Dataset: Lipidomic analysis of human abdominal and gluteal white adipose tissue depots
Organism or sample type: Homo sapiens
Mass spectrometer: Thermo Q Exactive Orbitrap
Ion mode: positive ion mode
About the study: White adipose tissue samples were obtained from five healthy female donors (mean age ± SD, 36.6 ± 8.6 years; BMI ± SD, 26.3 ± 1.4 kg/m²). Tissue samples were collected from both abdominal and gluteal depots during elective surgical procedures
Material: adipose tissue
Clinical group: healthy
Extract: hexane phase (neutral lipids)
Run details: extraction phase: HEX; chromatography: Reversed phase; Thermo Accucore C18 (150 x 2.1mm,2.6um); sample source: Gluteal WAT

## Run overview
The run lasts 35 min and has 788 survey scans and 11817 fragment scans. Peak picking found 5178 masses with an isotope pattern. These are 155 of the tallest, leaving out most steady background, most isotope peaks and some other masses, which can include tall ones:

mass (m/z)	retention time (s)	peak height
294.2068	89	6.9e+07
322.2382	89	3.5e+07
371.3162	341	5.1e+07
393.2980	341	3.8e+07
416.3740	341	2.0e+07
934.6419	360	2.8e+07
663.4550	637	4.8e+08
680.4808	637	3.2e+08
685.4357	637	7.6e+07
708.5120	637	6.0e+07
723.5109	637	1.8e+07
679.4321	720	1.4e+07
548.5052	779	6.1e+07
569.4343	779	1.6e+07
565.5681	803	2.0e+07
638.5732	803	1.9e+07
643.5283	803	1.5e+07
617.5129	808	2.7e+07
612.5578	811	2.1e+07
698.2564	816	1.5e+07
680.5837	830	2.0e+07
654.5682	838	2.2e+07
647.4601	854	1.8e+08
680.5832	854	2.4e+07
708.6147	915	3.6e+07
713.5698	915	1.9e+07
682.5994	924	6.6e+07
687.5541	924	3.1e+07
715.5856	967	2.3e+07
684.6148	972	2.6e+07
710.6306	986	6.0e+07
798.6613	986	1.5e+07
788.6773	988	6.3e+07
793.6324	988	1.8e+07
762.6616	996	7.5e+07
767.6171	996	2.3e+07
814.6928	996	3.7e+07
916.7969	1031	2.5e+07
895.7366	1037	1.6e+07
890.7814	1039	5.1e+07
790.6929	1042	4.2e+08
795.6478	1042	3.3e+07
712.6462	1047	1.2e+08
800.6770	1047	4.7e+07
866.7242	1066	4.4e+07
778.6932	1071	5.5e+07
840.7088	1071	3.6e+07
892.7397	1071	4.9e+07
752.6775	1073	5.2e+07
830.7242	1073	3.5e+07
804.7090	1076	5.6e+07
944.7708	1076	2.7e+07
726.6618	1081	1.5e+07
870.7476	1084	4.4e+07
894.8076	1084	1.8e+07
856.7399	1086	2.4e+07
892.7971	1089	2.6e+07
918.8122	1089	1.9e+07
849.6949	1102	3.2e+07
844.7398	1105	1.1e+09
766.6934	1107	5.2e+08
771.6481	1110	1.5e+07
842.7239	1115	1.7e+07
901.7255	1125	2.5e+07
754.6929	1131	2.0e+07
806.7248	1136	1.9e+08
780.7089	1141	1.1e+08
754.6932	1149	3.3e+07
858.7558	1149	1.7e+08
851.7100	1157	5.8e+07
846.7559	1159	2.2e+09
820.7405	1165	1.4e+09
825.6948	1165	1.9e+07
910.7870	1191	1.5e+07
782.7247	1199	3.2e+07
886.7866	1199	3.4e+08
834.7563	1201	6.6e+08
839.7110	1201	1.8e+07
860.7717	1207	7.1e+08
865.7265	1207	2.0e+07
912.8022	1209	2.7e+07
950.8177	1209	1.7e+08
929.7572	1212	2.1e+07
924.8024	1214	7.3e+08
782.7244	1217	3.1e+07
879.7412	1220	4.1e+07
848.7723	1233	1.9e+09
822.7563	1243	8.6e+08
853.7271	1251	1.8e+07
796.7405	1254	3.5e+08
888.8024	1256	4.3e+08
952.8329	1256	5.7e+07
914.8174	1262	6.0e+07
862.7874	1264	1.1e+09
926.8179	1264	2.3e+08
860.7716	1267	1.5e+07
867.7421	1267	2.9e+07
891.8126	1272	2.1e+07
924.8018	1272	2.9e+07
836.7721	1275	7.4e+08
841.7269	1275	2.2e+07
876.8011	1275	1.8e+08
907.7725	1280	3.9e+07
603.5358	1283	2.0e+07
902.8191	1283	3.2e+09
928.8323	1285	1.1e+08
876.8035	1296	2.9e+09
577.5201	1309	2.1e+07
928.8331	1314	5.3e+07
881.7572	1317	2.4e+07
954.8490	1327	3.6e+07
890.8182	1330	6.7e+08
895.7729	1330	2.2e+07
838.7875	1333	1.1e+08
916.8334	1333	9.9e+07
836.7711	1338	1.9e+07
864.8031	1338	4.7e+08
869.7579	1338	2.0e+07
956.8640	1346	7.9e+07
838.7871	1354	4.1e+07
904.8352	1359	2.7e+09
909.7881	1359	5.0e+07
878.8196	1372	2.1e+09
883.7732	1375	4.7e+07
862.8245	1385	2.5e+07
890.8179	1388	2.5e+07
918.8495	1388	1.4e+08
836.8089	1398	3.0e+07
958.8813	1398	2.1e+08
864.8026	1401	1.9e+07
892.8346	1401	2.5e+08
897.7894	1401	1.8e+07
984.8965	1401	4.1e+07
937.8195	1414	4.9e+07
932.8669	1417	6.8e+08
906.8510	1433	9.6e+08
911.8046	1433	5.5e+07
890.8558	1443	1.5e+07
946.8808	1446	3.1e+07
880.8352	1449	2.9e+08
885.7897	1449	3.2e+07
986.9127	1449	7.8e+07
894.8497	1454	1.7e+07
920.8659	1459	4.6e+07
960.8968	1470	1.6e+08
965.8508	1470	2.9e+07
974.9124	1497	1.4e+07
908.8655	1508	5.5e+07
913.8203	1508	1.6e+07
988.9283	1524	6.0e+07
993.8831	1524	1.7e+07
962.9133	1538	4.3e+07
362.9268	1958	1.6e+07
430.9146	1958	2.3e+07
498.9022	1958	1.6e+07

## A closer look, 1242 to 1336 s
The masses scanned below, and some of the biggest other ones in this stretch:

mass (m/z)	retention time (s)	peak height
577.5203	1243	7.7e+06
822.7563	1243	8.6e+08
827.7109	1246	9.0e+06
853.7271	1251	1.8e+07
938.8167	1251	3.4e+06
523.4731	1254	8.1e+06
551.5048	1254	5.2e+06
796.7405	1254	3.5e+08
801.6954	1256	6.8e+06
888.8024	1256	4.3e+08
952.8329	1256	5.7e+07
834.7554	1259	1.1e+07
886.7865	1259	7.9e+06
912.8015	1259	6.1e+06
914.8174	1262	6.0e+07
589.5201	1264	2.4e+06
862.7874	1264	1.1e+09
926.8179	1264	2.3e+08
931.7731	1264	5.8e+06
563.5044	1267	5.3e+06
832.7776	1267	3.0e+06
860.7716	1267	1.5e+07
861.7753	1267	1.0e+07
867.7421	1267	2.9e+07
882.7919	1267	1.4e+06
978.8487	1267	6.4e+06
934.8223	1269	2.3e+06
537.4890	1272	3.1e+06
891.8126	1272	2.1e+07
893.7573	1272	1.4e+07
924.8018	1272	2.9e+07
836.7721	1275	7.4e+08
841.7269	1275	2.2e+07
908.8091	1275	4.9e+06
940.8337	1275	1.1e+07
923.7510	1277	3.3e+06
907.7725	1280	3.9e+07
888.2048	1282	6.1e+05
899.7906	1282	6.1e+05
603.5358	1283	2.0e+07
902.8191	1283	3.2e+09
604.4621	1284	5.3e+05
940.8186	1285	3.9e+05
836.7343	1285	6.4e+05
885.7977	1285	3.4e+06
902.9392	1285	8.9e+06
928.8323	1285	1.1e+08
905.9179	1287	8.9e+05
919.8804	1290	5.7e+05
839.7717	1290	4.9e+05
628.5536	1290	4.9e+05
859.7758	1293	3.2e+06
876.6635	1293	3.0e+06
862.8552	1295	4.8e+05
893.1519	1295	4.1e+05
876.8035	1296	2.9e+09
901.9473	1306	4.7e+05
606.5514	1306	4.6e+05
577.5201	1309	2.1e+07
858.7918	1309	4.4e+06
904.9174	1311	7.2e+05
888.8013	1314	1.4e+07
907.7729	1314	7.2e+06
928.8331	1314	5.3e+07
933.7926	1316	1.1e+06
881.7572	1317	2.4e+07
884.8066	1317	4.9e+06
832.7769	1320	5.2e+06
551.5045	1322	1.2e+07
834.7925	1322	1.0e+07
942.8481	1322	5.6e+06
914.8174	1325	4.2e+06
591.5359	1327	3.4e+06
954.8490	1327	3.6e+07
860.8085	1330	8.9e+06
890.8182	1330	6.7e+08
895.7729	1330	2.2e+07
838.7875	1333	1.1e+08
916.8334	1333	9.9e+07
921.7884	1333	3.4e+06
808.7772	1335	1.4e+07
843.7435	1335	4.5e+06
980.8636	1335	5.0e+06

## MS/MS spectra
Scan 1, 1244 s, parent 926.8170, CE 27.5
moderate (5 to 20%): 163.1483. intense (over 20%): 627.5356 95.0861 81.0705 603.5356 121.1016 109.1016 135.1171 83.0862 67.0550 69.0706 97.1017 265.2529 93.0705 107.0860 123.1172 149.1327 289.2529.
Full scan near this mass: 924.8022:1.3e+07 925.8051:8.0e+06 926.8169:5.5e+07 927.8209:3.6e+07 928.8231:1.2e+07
Level 3: TG 56:5 | C59H104O6 | [M+NH4]+.
Annotated peaks:
627.5356 = C41H71O4+
603.5356 = C39H71O4+
265.2529 = C18H33O+
163.1483 = C12H19+
109.1016 = C8H13+
107.0860 = C8H11+
97.1017 = C7H13+
95.0861 = C7H11+
93.0705 = C7H9+
83.0862 = C6H11+
81.0705 = C6H9+
69.0706 = C5H9+
67.0550 = C5H7+

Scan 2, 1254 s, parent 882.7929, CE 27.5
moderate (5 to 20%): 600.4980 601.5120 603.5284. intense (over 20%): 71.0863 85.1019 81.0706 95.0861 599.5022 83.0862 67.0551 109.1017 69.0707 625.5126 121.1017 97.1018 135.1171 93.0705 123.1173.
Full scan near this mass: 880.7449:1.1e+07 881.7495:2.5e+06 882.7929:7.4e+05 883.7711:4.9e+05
Ion formula probably C57H104NO5+. Estimated probability 0.67.
Annotated peaks:
109.1017 = C8H13+
97.1018 = C7H13+
95.0861 = C7H11+
93.0705 = C7H9+
85.1019 = C6H13+
83.0862 = C6H11+
81.0706 = C6H9+
71.0863 = C5H11+
69.0707 = C5H9+
67.0551 = C5H7+

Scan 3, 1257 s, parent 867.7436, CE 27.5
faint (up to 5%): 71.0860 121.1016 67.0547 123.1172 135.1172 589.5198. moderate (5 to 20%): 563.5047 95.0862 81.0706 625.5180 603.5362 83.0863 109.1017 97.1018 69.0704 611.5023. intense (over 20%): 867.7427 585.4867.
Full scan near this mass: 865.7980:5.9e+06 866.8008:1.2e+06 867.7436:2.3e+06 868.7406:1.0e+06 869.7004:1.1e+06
Ion formula probably C54H100NaO6+.
Annotated peaks:
867.7427 = precursor
625.5180 = C39H70NaO4+
611.5023 = C38H68NaO4+
585.4867 = C36H66NaO4+
109.1017 = C8H13+
97.1018 = C7H13+
95.0862 = C7H11+
83.0863 = C6H11+
81.0706 = C6H9+
71.0860 = C5H11+
69.0704 = C5H9+
67.0547 = C5H7+

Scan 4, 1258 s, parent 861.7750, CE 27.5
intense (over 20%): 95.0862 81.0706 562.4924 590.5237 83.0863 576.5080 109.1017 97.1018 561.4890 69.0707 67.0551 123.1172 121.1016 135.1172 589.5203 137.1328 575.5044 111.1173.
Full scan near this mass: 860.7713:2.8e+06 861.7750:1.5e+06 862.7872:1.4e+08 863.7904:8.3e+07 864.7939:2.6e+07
Ion formula probably C54H102NO6+.

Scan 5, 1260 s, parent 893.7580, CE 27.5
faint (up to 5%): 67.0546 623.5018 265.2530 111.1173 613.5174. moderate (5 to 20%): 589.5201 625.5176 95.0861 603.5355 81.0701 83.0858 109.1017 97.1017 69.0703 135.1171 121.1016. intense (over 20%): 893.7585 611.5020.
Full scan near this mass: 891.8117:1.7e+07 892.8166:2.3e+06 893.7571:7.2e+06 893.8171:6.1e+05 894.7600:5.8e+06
C56H102NaO6+; most likely C56H102O6 as [M+Na]+. No structure assigned. Estimated probability 0.80. Class: Glycerolipids.
Annotated peaks:
893.7585 = precursor
625.5176 = C39H70NaO4+
623.5018 = C39H68NaO4+
613.5174 = C38H70NaO4+
611.5020 = C38H68NaO4+
265.2530 = C18H33O+
111.1173 = C8H15+
109.1017 = C8H13+
97.1017 = C7H13+
95.0861 = C7H11+
83.0858 = C6H11+
81.0701 = C6H9+
69.0703 = C5H9+
67.0546 = C5H7+

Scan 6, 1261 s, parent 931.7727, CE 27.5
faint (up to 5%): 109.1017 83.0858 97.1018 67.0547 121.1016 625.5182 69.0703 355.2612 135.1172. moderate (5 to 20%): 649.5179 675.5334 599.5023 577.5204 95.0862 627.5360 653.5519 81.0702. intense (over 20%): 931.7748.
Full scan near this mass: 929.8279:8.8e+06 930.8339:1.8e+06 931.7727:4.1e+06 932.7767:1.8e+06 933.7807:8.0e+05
This mass peaks at the same time as that of scan 1, and together they fit one molecule, C59H104O6, as [M+NH4]+ there and [M+Na]+ here. The ion is then C59H104NaO6+.
Annotated peaks:
931.7748 = precursor
675.5334 = C43H72NaO4+
649.5179 = C41H70NaO4+
625.5182 = C39H70NaO4+
599.5023 = C37H68NaO4+
355.2612 = C22H36NaO2+
109.1017 = C8H13+
97.1018 = C7H13+
95.0862 = C7H11+
83.0858 = C6H11+
81.0702 = C6H9+
69.0703 = C5H9+
67.0547 = C5H7+

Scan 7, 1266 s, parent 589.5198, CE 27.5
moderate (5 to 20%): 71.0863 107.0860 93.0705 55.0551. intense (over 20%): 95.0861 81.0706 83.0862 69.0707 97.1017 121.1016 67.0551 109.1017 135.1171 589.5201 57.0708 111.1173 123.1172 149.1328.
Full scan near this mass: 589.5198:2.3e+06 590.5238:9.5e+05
Elutes with scan 3, which has this ion among its fragments, so it may be a piece formed before the scan. Going by this scan only: Composition C38H69O4+; not identified further. Estimated probability 0.99. Class: Glycerolipids.
Annotated peaks:
589.5201 = precursor
111.1173 = C8H15+
109.1017 = C8H13+
107.0860 = C8H11+
97.1017 = C7H13+
95.0861 = C7H11+
93.0705 = C7H9+
83.0862 = C6H11+
81.0706 = C6H9+
71.0863 = C5H11+
69.0707 = C5H9+
67.0551 = C5H7+
57.0708 = C4H9+
55.0551 = C4H7+

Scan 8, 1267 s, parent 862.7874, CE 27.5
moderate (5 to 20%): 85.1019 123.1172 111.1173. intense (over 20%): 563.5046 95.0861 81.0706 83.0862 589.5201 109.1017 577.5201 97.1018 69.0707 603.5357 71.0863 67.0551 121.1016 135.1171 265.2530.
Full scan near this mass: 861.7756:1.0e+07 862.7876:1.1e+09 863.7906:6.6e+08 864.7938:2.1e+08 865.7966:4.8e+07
Level 3: TG 51:2 | C54H100O6 | [M+NH4]+. Sum composition; the individual chains are not resolved.
Annotated peaks:
603.5357 = C39H71O4+
589.5201 = C38H69O4+
577.5201 = C37H69O4+
563.5046 = C36H67O4+
265.2530 = C18H33O+
111.1173 = C8H15+
109.1017 = C8H13+
97.1018 = C7H13+
95.0861 = C7H11+
85.1019 = C6H13+
83.0862 = C6H11+
81.0706 = C6H9+
71.0863 = C5H11+
69.0707 = C5H9+
67.0551 = C5H7+

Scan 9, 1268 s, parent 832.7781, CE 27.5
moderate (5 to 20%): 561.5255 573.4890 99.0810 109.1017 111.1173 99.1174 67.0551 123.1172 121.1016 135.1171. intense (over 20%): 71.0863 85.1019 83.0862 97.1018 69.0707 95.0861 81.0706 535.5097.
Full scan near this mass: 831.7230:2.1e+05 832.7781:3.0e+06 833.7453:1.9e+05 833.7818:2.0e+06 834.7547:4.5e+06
C53H102NO5+; most likely C53H98O5 as [M+NH4]+. No structure assigned. Estimated probability 0.90. Class: Glycerolipids.
Annotated peaks:
561.5255 = C37H69O3+
535.5097 = C35H67O3+
111.1173 = C8H15+
109.1017 = C8H13+
99.1174 = C7H15+
99.0810 = C6H11O+
97.1018 = C7H13+
95.0861 = C7H11+
85.1019 = C6H13+
83.0862 = C6H11+
81.0706 = C6H9+
71.0863 = C5H11+
69.0707 = C5H9+
67.0551 = C5H7+

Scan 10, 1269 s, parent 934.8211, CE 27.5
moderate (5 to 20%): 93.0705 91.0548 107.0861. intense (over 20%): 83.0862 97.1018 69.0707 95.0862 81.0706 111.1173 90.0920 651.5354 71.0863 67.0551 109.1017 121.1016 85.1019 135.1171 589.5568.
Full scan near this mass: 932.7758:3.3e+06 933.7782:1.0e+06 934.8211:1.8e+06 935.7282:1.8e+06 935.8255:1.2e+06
Ion formula probably C61H108NO5+. This ion alone may not settle the call. Estimated probability 0.89.
Annotated peaks:
589.5568 = C39H73O3+
111.1173 = C8H15+
109.1017 = C8H13+
107.0861 = C8H11+
97.1018 = C7H13+
95.0862 = C7H11+
93.0705 = C7H9+
91.0548 = C7H7+
90.0920 = C4H12NO+
85.1019 = C6H13+
83.0862 = C6H11+
81.0706 = C6H9+
71.0863 = C5H11+
69.0707 = C5H9+
67.0551 = C5H7+

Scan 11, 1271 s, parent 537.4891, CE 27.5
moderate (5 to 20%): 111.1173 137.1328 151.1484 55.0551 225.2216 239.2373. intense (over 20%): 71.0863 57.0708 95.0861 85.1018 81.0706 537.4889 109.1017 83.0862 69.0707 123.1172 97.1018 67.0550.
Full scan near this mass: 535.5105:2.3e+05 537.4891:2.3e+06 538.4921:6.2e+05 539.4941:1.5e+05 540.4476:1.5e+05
Composition C34H65O4+; not identified further. Estimated probability 1.00. Class: Glycerolipids.
Annotated peaks:
537.4889 = precursor
239.2373 = C16H31O+
225.2216 = C15H29O+
151.1484 = C11H19+
111.1173 = C8H15+
109.1017 = C8H13+
97.1018 = C7H13+
95.0861 = C7H11+
85.1018 = C6H13+
83.0862 = C6H11+
81.0706 = C6H9+
71.0863 = C5H11+
69.0707 = C5H9+
67.0550 = C5H7+
57.0708 = C4H9+
55.0551 = C4H7+

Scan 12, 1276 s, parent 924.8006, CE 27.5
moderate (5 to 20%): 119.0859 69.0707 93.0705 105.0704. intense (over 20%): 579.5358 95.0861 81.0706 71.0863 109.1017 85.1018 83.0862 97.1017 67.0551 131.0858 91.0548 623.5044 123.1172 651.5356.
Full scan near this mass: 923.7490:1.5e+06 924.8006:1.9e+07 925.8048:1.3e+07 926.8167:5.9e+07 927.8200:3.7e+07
C59H106NO6+; most likely C59H102O6 as [M+NH4]+. No structure assigned. Estimated probability 1.00. Class: Glycerolipids.
Annotated peaks:
651.5356 = C43H71O4+
623.5044 = C41H67O4+
579.5358 = C37H71O4+
131.0858 = C10H11+
119.0859 = C9H11+
109.1017 = C8H13+
105.0704 = C8H9+
97.1017 = C7H13+
95.0861 = C7H11+
93.0705 = C7H9+
91.0548 = C7H7+
85.1018 = C6H13+
83.0862 = C6H11+
81.0706 = C6H9+
71.0863 = C5H11+
69.0707 = C5H9+
67.0551 = C5H7+

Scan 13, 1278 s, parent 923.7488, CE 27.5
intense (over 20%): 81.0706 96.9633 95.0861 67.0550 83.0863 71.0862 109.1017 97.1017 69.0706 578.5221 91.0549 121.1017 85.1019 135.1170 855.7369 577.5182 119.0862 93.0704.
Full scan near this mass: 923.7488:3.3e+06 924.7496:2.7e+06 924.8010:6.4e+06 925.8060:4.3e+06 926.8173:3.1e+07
Ion formula probably C57H104KO6+.
Annotated peaks:
578.5221 = C39H71K+•
119.0862 = C9H11+
109.1017 = C8H13+
97.1017 = C7H13+
95.0861 = C7H11+
93.0704 = C7H9+
91.0549 = C7H7+
85.1019 = C6H13+
83.0863 = C6H11+
81.0706 = C6H9+
71.0862 = C5H11+
69.0706 = C5H9+
67.0550 = C5H7+

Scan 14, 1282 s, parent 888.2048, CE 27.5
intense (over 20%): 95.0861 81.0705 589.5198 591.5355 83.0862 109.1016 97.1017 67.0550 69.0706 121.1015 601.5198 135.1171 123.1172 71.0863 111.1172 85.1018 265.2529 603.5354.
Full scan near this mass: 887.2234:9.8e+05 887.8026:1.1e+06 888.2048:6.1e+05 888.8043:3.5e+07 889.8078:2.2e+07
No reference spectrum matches. Formula: undetermined. By mass alone: 111.1172 C8H15+, 109.1016 C8H13+, 97.1017 C7H13+, 95.0861 C7H11+, 85.1018 C6H13+, 83.0862 C6H11+, 81.0705 C6H9+, 71.0863 C5H11+, 69.0706 C5H9+, 67.0550 C5H7+. The spectrum may be mixed.

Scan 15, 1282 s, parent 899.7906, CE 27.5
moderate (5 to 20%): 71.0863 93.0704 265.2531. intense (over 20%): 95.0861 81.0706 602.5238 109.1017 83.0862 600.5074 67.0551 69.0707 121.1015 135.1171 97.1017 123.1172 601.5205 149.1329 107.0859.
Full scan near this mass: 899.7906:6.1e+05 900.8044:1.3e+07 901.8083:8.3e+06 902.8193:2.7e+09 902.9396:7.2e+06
Ion formula probably C57H104NO6+.

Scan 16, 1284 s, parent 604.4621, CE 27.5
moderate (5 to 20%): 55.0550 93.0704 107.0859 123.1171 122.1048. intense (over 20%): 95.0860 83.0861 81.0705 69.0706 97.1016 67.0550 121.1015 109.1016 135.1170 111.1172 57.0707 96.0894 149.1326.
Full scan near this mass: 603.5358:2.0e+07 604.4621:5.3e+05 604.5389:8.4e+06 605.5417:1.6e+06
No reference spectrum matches. Formula: undetermined. By mass alone: 111.1172 C8H15+, 109.1016 C8H13+, 107.0859 C8H11+, 97.1016 C7H13+, 95.0860 C7H11+, 93.0704 C7H9+, 83.0861 C6H11+, 81.0705 C6H9+, 69.0706 C5H9+, 67.0550 C5H7+, 57.0707 C4H9+, 55.0550 C4H7+. The spectrum may be mixed.

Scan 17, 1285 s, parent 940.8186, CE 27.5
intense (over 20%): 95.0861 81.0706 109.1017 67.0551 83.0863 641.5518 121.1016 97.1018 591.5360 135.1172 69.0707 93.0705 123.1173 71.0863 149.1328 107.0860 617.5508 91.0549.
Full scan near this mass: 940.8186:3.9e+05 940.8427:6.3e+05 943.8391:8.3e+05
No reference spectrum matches. Formula: undetermined. By mass alone: 109.1017 C8H13+, 107.0860 C8H11+, 97.1018 C7H13+, 95.0861 C7H11+, 93.0705 C7H9+, 91.0549 C7H7+, 83.0863 C6H11+, 81.0706 C6H9+, 71.0863 C5H11+, 69.0707 C5H9+, 67.0551 C5H7+. The spectrum may be mixed.

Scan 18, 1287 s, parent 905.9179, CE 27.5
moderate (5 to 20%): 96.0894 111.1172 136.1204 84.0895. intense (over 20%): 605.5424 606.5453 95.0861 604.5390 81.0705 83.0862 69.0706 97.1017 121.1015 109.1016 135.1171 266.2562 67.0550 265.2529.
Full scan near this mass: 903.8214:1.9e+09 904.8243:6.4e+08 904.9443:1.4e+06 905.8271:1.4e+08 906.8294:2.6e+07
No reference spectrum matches. Formula: undetermined. By mass alone: 111.1172 C8H15+, 109.1016 C8H13+, 97.1017 C7H13+, 95.0861 C7H11+, 83.0862 C6H11+, 81.0705 C6H9+, 69.0706 C5H9+, 67.0550 C5H7+. The spectrum may be mixed.

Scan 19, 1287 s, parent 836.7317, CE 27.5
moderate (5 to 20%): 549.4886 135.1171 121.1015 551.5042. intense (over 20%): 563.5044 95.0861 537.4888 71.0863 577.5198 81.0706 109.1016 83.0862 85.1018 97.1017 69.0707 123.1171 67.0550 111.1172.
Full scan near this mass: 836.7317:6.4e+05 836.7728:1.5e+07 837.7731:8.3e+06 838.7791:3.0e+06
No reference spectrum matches. Formula: undetermined. By mass alone: 111.1172 C8H15+, 109.1016 C8H13+, 97.1017 C7H13+, 95.0861 C7H11+, 85.1018 C6H13+, 83.0862 C6H11+, 81.0706 C6H9+, 71.0863 C5H11+, 69.0707 C5H9+, 67.0550 C5H7+. The spectrum may be mixed.

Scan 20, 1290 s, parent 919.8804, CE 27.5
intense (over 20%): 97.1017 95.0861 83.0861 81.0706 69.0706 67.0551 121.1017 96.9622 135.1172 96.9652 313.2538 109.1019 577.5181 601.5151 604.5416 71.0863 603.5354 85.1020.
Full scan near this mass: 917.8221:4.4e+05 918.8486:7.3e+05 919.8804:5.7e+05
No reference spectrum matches. Formula: undetermined. By mass alone: 109.1019 C8H13+, 97.1017 C7H13+, 95.0861 C7H11+, 85.1020 C6H13+, 83.0861 C6H11+, 81.0706 C6H9+, 71.0863 C5H11+, 69.0706 C5H9+, 67.0551 C5H7+.

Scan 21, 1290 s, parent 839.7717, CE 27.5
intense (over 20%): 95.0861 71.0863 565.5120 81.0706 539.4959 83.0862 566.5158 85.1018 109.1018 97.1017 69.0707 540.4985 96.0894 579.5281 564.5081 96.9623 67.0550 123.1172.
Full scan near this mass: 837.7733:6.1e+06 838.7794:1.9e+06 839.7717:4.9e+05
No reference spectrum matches. Formula: undetermined. By mass alone: 109.1018 C8H13+, 97.1017 C7H13+, 95.0861 C7H11+, 85.1018 C6H13+, 83.0862 C6H11+, 81.0706 C6H9+, 71.0863 C5H11+, 69.0707 C5H9+, 67.0550 C5H7+.

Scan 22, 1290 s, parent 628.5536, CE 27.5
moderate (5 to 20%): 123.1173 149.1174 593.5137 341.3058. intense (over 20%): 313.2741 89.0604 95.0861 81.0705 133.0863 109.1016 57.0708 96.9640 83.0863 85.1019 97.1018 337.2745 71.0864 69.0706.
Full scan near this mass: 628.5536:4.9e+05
Ion formula probably C37H74NO6+.
Annotated peaks:
341.3058 = C21H41O3+
337.2745 = C21H37O3+
313.2741 = C19H37O3+
109.1016 = C8H13+
97.1018 = C7H13+
95.0861 = C7H11+
85.1019 = C6H13+
83.0863 = C6H11+
81.0705 = C6H9+
71.0864 = C5H11+
69.0706 = C5H9+
57.0708 = C4H9+

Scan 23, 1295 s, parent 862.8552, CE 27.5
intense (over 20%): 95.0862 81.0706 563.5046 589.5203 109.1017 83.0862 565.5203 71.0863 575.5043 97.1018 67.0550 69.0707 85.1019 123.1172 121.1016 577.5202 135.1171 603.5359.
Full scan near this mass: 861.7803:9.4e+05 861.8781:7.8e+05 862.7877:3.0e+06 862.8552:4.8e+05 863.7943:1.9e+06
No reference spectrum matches. Formula: undetermined. By mass alone: 109.1017 C8H13+, 97.1018 C7H13+, 95.0862 C7H11+, 85.1019 C6H13+, 83.0862 C6H11+, 81.0706 C6H9+, 71.0863 C5H11+, 69.0707 C5H9+, 67.0550 C5H7+. The spectrum may be mixed.

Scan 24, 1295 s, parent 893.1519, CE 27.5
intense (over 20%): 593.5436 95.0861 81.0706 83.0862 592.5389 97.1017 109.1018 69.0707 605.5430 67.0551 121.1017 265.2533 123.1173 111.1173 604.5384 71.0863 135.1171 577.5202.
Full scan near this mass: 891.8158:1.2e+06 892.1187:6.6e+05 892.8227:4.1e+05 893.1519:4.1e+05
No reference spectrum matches. Formula: undetermined. By mass alone: 111.1173 C8H15+, 109.1018 C8H13+, 97.1017 C7H13+, 95.0861 C7H11+, 83.0862 C6H11+, 81.0706 C6H9+, 71.0863 C5H11+, 69.0707 C5H9+, 67.0551 C5H7+.

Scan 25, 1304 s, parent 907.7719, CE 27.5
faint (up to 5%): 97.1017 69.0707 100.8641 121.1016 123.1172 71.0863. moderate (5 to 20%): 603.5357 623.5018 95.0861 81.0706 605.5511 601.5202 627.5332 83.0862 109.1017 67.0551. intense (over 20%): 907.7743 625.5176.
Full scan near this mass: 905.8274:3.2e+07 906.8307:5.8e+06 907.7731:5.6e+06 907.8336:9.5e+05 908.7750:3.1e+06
C57H104NaO6+; most likely C57H104O6 as [M+Na]+. No structure assigned. Estimated probability 0.89. Class: Glycerolipids. This scan alone may not settle the call.
Annotated peaks:
907.7743 = precursor
627.5332 = C39H72NaO4+
625.5176 = C39H70NaO4+
623.5018 = C39H68NaO4+
109.1017 = C8H13+
97.1017 = C7H13+
95.0861 = C7H11+
83.0862 = C6H11+
81.0706 = C6H9+
71.0863 = C5H11+
69.0707 = C5H9+
67.0551 = C5H7+

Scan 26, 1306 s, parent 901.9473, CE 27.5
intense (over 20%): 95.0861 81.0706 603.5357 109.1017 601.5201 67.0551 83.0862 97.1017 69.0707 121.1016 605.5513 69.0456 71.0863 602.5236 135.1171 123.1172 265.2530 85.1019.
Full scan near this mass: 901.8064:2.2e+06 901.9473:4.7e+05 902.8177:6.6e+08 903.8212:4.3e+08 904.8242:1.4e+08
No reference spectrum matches. Formula: undetermined. By mass alone: 109.1017 C8H13+, 97.1017 C7H13+, 95.0861 C7H11+, 85.1019 C6H13+, 83.0862 C6H11+, 81.0706 C6H9+, 71.0863 C5H11+, 69.0707 C5H9+, 69.0456 C3H5N2+, 67.0551 C5H7+. The spectrum may be mixed.

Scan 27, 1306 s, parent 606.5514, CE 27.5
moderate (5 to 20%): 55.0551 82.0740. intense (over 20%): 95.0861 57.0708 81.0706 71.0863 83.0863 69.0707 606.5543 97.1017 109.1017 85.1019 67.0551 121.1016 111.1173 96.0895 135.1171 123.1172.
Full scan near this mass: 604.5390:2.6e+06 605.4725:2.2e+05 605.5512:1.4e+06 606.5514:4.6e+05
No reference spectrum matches. Formula: undetermined. By mass alone: 111.1173 C8H15+, 109.1017 C8H13+, 97.1017 C7H13+, 95.0861 C7H11+, 85.1019 C6H13+, 83.0863 C6H11+, 81.0706 C6H9+, 71.0863 C5H11+, 69.0707 C5H9+, 67.0551 C5H7+.

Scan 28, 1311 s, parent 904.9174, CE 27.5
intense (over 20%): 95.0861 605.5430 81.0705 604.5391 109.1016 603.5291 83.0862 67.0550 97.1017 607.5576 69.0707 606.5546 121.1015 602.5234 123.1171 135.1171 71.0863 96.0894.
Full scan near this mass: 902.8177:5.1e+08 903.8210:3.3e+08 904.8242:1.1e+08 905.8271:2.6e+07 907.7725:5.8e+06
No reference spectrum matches. Formula: undetermined. By mass alone: 109.1016 C8H13+, 97.1017 C7H13+, 95.0861 C7H11+, 83.0862 C6H11+, 81.0705 C6H9+, 71.0863 C5H11+, 69.0707 C5H9+, 67.0550 C5H7+. The spectrum may be mixed.

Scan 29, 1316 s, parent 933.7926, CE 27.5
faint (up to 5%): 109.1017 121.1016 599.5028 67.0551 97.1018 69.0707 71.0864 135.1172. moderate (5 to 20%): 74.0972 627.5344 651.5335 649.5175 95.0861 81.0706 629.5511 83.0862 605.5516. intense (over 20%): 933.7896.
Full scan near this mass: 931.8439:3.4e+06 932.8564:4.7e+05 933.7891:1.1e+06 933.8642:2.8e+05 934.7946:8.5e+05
Composition C59H106NaO6+; not identified further. Estimated probability 0.92. Class: Glycerolipids.
Annotated peaks:
933.7896 = precursor
651.5335 = C41H72NaO4+
649.5175 = C41H70NaO4+
627.5344 = C39H72NaO4+
599.5028 = C37H68NaO4+
109.1017 = C8H13+
97.1018 = C7H13+
95.0861 = C7H11+
83.0862 = C6H11+
81.0706 = C6H9+
71.0864 = C5H11+
69.0707 = C5H9+
67.0551 = C5H7+

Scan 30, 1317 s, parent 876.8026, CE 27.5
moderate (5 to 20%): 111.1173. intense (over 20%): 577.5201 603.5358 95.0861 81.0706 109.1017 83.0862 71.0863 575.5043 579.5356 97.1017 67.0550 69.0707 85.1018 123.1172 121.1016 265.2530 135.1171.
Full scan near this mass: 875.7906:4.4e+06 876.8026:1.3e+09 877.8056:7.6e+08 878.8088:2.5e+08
Lipid: TG 52:2 (C55H102O6, [M+NH4]+).
Annotated peaks:
603.5358 = C39H71O4+
579.5356 = C37H71O4+
577.5201 = C37H69O4+
575.5043 = C37H67O4+
265.2530 = C18H33O+
111.1173 = C8H15+
109.1017 = C8H13+
97.1017 = C7H13+
95.0861 = C7H11+
85.1018 = C6H13+
83.0862 = C6H11+
81.0706 = C6H9+
71.0863 = C5H11+
69.0707 = C5H9+
67.0550 = C5H7+

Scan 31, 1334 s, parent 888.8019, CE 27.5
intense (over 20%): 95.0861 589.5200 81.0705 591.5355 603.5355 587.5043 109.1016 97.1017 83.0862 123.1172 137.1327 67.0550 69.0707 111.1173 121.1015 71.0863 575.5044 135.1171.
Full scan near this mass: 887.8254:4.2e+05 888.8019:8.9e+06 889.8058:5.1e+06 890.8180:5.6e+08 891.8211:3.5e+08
[M+NH4]+ of TG 53:3, C56H102O6 (rule-based lipid annotation).
Annotated peaks:
603.5355 = C39H71O4+
591.5355 = C38H71O4+
589.5200 = C38H69O4+
587.5043 = C38H67O4+
575.5044 = C37H67O4+
111.1173 = C8H15+
109.1016 = C8H13+
97.1017 = C7H13+
95.0861 = C7H11+
83.0862 = C6H11+
81.0705 = C6H9+
71.0863 = C5H11+
69.0707 = C5H9+
67.0550 = C5H7+

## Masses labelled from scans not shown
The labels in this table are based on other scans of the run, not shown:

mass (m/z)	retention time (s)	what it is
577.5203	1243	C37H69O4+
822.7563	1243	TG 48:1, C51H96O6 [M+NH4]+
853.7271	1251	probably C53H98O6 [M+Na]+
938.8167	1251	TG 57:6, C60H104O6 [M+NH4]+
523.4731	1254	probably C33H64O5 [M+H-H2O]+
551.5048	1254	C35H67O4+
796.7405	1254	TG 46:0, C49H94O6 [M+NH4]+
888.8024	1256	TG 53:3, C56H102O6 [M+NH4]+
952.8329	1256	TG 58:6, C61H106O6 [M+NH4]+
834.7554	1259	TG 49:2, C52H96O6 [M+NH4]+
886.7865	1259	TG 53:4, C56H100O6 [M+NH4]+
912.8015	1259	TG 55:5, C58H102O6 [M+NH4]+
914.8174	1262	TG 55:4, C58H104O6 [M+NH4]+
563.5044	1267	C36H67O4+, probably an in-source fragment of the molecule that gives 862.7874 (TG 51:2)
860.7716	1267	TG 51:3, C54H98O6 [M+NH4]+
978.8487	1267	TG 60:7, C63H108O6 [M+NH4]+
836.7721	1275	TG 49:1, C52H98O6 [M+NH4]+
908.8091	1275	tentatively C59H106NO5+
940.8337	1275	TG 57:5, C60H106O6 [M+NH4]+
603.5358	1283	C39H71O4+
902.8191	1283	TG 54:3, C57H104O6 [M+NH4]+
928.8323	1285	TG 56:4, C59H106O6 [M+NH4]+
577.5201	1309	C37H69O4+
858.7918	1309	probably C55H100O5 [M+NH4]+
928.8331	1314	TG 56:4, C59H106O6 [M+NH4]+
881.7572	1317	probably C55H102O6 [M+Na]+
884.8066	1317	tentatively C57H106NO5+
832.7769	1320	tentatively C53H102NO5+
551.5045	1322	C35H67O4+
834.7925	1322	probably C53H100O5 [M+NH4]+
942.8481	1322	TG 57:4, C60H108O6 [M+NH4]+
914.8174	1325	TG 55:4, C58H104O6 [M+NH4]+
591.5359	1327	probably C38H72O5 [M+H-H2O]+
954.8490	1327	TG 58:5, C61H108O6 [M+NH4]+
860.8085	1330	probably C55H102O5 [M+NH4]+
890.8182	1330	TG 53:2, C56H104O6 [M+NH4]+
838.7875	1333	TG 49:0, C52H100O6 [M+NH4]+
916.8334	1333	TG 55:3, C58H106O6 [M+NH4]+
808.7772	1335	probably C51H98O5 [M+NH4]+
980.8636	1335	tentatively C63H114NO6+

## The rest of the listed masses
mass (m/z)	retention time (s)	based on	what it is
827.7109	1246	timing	probably [M+Na]+ of the molecule that gives 822.7563 (TG 48:1)
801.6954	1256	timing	probably [M+Na]+ of the molecule that gives 796.7405 (TG 46:0)
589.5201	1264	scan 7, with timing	C38H69O4+, probably an in-source fragment of the molecule that gives 862.7874 (TG 51:2)
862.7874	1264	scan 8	TG 51:2, C54H100O6 [M+NH4]+
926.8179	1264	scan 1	TG 56:5, C59H104O6 [M+NH4]+
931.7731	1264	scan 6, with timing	probably [M+Na]+ of the molecule that gives 926.8179 (TG 56:5)
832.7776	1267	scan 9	probably C53H98O5 [M+NH4]+
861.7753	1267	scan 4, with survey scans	probably an isotope peak of 860.7716
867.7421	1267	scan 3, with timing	probably [M+Na]+ of the molecule that gives 862.7874 (TG 51:2)
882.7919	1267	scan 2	tentatively C57H104NO5+
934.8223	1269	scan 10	tentatively C61H108NO5+
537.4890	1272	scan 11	C34H65O4+
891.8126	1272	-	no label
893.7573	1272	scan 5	probably C56H102O6 [M+Na]+
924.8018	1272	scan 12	probably C59H102O6 [M+NH4]+
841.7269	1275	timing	probably [M+Na]+ of the molecule that gives 836.7721 (TG 49:1)
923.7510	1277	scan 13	tentatively C57H104KO6+
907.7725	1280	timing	probably [M+Na]+ of the molecule that gives 902.8191 (TG 54:3)
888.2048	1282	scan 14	no label
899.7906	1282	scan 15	perhaps an isotope peak of C57H104NO6+
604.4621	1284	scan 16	no label
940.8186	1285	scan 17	no label
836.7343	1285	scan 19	no label
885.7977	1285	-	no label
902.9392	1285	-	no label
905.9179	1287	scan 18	no label
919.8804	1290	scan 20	no label
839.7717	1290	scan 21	no label
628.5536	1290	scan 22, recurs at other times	tentatively C37H74NO6+ (perhaps background, or a peak's tail)
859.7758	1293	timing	probably [M+H]+ of the molecule that gives 876.8035 (TG 52:2)
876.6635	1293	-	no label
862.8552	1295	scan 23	no label
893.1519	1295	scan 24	no label
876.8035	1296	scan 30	TG 52:2, C55H102O6 [M+NH4]+
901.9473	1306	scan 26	no label
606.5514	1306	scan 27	no label
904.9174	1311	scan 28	no label
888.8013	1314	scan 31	TG 53:3, C56H102O6 [M+NH4]+
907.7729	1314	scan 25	probably C57H104O6 [M+Na]+
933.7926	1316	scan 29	C59H106NaO6+
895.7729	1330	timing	probably [M+Na]+ of the molecule that gives 890.8182 (TG 53:2)
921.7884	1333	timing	probably [M+Na]+ of the molecule that gives 916.8334 (TG 55:3)
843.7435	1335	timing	probably [M+Na]+ of the molecule that gives 838.7875 (TG 49:0)

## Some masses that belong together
- At 1243 s, 2 masses probably come from one molecule, TG 48:1 (C51H96O6): 822.7563 [M+NH4]+ and 827.7109 [M+Na]+.
- At 1254 s, 2 masses probably come from one molecule, TG 46:0 (C49H94O6): 796.7405 [M+NH4]+ and 801.6954 [M+Na]+.
- At 1264 s, 4 masses probably come from one molecule, TG 51:2 (C54H100O6): 862.7874 [M+NH4]+, 867.7421 [M+Na]+, 563.5044 fragment and 589.5201 fragment.
- At 1264 s, 2 masses probably come from one molecule, TG 56:5 (C59H104O6): 926.8179 [M+NH4]+ and 931.7731 [M+Na]+.
- At 1275 s, 2 masses probably come from one molecule, TG 49:1 (C52H98O6): 836.7721 [M+NH4]+ and 841.7269 [M+Na]+.
- At 1283 s, 2 masses probably come from one molecule, TG 54:3 (C57H104O6): 902.8191 [M+NH4]+ and 907.7725 [M+Na]+.
- At 1296 s, 2 masses probably come from one molecule, TG 52:2 (C55H102O6): 876.8035 [M+NH4]+ and 859.7758 [M+H]+.
- At 1330 s, 2 masses probably come from one molecule, TG 53:2 (C56H104O6): 890.8182 [M+NH4]+ and 895.7729 [M+Na]+.
- At 1333 s, 2 masses probably come from one molecule, TG 49:0 (C52H100O6): 838.7875 [M+NH4]+ and 843.7435 [M+Na]+.
- At 1333 s, 2 masses probably come from one molecule, TG 55:3 (C58H106O6): 916.8334 [M+NH4]+ and 921.7884 [M+Na]+.